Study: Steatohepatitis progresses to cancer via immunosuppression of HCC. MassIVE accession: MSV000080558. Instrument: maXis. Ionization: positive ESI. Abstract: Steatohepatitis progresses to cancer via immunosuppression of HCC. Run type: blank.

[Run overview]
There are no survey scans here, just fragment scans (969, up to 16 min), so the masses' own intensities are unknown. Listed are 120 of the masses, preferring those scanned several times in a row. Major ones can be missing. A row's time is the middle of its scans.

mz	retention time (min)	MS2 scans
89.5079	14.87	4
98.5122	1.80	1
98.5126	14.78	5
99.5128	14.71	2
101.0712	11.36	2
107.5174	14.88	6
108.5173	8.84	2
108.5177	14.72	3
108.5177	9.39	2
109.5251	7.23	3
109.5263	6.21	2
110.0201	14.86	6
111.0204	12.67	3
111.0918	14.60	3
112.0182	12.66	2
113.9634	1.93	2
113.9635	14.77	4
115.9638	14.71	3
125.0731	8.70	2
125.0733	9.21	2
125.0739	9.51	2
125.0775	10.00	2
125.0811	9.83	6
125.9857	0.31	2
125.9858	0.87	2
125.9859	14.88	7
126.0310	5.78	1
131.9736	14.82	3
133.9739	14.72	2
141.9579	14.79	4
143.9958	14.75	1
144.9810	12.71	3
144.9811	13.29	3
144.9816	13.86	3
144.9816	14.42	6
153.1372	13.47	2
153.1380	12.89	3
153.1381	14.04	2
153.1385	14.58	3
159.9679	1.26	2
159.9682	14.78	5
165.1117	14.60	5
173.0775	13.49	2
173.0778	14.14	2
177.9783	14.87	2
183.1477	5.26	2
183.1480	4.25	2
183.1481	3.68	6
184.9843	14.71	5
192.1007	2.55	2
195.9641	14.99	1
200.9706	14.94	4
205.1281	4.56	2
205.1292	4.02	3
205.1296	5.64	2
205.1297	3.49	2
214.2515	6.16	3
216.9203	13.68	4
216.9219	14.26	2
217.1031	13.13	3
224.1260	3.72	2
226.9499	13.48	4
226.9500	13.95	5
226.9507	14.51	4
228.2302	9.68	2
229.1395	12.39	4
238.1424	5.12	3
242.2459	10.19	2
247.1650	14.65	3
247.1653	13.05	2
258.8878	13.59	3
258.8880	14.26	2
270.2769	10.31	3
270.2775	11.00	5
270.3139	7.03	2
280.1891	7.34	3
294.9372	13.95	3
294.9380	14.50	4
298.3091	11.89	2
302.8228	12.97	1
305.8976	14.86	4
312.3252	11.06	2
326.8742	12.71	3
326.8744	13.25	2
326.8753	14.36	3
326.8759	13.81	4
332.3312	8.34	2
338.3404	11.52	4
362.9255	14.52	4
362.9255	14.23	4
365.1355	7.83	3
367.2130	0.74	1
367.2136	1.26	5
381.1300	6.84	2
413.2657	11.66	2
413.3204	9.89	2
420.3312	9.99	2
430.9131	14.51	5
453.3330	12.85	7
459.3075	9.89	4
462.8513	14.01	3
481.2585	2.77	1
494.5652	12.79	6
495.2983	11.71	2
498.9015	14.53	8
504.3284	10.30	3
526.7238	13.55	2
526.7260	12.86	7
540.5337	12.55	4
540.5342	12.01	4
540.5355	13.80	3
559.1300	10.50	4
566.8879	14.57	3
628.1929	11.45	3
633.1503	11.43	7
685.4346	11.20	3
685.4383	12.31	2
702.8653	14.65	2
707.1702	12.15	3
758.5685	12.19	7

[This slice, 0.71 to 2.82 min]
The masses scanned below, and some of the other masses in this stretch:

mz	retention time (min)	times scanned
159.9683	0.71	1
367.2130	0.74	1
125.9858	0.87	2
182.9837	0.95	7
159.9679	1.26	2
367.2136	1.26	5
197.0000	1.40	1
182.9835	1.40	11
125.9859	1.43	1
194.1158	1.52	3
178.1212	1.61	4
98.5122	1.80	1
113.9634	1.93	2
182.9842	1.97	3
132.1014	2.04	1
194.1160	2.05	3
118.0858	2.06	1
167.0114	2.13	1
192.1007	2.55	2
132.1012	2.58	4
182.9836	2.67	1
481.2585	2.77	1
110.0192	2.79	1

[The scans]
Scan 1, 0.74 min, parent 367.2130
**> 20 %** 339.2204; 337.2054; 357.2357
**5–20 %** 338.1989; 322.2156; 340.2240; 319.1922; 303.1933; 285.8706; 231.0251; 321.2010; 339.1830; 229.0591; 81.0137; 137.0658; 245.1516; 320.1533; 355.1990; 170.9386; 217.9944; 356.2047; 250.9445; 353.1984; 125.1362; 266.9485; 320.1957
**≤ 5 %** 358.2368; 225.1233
Tentative formulas, best first: C21H27N4O2+, score 0.11. Mass differences fit CO to 339.2204.

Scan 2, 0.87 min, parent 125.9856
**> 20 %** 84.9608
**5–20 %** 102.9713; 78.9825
Likely calcium adduct ion: CaC3H4NO2+. This scan alone may not settle the call.

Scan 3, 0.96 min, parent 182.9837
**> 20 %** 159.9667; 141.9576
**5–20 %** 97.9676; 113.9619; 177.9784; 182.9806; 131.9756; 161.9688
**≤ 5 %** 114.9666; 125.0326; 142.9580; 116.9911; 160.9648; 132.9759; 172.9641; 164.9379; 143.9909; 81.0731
Likely inorganic or metal-containing ion.

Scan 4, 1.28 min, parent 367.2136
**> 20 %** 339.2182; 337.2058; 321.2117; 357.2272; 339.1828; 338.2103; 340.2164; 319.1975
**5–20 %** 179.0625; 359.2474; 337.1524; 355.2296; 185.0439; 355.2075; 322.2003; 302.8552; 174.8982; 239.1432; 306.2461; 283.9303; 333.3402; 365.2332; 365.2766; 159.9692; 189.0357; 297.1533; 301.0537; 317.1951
Tentative formulas, best first: C20H32ClN2O2+, score 0.10. Mass differences fit CO to 339.2182, C2H4 to 339.1828.

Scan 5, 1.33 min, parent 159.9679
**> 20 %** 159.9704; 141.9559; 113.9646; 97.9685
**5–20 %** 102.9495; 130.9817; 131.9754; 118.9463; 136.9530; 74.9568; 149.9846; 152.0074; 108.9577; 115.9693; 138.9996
Likely inorganic or metal-containing ion. This scan alone may not settle the call.

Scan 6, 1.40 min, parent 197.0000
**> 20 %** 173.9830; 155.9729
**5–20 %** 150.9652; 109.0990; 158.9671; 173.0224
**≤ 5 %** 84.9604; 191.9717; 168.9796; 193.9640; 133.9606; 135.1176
Likely inorganic or metal-containing ion.

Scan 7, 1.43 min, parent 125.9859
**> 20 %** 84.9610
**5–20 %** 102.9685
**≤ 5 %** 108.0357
Likely calcium adduct ion: CaC3H4NO2+.

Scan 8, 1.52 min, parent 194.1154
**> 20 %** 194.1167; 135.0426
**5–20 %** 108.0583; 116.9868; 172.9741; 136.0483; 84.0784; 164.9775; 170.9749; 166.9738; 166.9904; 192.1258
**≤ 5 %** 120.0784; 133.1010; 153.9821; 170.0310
Best ion formula, uncertain: C11H16NO2+. This scan alone may not settle the call.

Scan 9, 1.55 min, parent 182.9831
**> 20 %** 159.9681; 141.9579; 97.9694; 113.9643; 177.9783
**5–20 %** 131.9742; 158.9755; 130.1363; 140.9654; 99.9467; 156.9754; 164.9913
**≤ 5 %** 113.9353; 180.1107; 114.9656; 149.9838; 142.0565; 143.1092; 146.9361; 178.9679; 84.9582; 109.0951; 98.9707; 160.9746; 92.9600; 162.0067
Likely inorganic or metal-containing ion.

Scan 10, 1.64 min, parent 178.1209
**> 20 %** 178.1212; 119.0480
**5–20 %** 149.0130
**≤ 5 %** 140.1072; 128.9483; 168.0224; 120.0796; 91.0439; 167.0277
Ion formula C11H16NO+; adduct and structure open. This scan alone may not settle the call.
Peaks: 178.1212 = precursor; 140.1072 = C8H14NO+ loss of C3H2; 120.0796 = C8H10N+ loss of C3H6O; 119.0480 = C8H7O+ loss of C3H9N
Possible structures for C11H16NO [M]+ (probability): trimethyl(phenacyl)azanium, C[N+](C)(C)CC(=O)c1ccccc1, p=0.14; trimethyl-(4-methylbenzoyl)azanium, Cc1ccc(C(=O)[N+](C)(C)C)cc1, p=0.09; (2-formylphenyl)methyl-trimethylazanium, C[N+](C)(C)Cc1ccccc1C=O, p=0.08; [(E)-2-(4-hydroxyphenyl)ethenyl]-trimethylazanium, C[N+](C)(C)C=Cc1ccc(O)cc1, p=0.04; not listed, p=0.65

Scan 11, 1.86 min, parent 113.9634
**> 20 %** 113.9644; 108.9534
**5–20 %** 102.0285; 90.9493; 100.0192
Likely iron adduct ion: FeC2H4NO+. This scan alone may not settle the call.

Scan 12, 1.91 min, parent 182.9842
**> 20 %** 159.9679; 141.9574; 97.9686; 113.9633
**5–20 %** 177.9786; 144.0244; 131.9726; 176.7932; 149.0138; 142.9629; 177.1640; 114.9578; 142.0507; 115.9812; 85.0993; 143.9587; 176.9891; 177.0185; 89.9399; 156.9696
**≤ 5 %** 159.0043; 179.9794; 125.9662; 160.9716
Likely inorganic or metal-containing ion.

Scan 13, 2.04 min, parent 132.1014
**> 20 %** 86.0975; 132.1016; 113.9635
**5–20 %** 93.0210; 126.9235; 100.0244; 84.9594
[M+H]+ of C6H13NO2; a weak lead is Leucine, CC(C)CC(N)C(=O)O or something close to it. Likely class: Carboxylic acids and derivatives. This scan alone may not settle the call.
Peaks: 132.1016 = precursor; 86.0975 = C5H12N+ loss of CH2O2

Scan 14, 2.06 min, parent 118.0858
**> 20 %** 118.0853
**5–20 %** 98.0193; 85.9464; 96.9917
Best ion formula, uncertain: C5H12NO2+. This scan alone may not settle the call.

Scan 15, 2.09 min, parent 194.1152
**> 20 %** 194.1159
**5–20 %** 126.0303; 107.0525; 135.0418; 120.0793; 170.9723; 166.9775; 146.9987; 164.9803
Best ion formula, uncertain: C11H16NO2+. This scan alone may not settle the call.

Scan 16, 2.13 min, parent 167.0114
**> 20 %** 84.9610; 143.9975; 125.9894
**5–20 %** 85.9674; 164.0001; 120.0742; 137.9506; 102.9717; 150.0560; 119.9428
Likely inorganic or metal-containing ion.

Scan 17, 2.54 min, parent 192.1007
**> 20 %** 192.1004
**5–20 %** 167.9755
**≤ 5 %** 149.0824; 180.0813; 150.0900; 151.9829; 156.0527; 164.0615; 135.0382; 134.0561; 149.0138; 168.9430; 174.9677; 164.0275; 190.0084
Best ion formula, uncertain: C11H14NO2+. This scan alone may not settle the call.

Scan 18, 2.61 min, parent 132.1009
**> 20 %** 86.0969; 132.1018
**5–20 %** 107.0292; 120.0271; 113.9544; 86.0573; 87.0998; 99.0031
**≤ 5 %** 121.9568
C6H14NO2+; most likely C6H13NO2 as [M+H]+. No structure assigned. This scan alone may not settle the call.
Peaks: 132.1018 = precursor; 86.0969 = C5H12N+ loss of CH2O2
Possible structures for C6H13NO2 [M+H]+ (probability): Isoleucine, CCC(C)C(N)C(=O)O, p=0.12; Leucine, CC(C)CC(N)C(=O)O, p=0.04; not listed, p=0.84

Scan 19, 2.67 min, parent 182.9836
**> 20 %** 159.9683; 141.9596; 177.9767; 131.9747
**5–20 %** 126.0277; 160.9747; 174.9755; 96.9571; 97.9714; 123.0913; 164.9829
Likely inorganic or metal-containing ion.

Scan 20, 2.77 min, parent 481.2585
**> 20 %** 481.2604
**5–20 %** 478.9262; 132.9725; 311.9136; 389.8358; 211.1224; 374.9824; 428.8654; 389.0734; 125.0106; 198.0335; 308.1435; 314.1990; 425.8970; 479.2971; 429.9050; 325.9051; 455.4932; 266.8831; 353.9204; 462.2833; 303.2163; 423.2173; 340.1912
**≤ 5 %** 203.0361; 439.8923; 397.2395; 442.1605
Best ion formula, uncertain: C21H38N4NaO7+. Another ion of the same compound would help confirm this.

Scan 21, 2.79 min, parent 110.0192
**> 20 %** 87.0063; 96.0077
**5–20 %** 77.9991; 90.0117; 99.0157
Likely inorganic or metal-containing ion.

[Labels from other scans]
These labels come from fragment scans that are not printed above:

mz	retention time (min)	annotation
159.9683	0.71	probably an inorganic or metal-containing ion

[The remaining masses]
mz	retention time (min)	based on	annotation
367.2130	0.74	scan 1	not assigned
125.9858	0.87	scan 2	probably a calcium adduct ion
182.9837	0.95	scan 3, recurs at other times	probably an inorganic or metal-containing ion (perhaps background, or a peak's tail)
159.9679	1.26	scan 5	probably an inorganic or metal-containing ion
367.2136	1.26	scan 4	not assigned
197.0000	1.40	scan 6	probably an inorganic or metal-containing ion
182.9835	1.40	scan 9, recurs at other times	probably an inorganic or metal-containing ion (perhaps background, or a peak's tail)
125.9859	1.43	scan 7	probably a calcium adduct ion
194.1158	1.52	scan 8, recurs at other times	tentatively C11H16NO2+ (perhaps background, or a peak's tail)
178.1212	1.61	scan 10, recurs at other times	probably C11H16NO+ (perhaps background, or a peak's tail)
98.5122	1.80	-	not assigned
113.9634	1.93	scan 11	probably an iron adduct ion
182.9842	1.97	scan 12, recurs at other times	probably an inorganic or metal-containing ion (perhaps background, or a peak's tail)
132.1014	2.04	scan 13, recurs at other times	tentatively Leucine or an isomer, C6H13NO2 [M+H]+ (perhaps background, or a peak's tail)
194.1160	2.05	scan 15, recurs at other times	tentatively C11H16NO2+ (perhaps background, or a peak's tail)
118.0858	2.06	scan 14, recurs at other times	tentatively C5H12NO2+ (perhaps background, or a peak's tail)
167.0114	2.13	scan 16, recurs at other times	probably an inorganic or metal-containing ion (perhaps background, or a peak's tail)
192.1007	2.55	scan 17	tentatively C11H14NO2+
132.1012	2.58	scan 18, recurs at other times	probably C6H13NO2 [M+H]+ (perhaps background, or a peak's tail)
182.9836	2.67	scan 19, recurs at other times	probably an inorganic or metal-containing ion (perhaps background, or a peak's tail)
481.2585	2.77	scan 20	tentatively C21H38N4NaO7+
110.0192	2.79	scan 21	probably an inorganic or metal-containing ion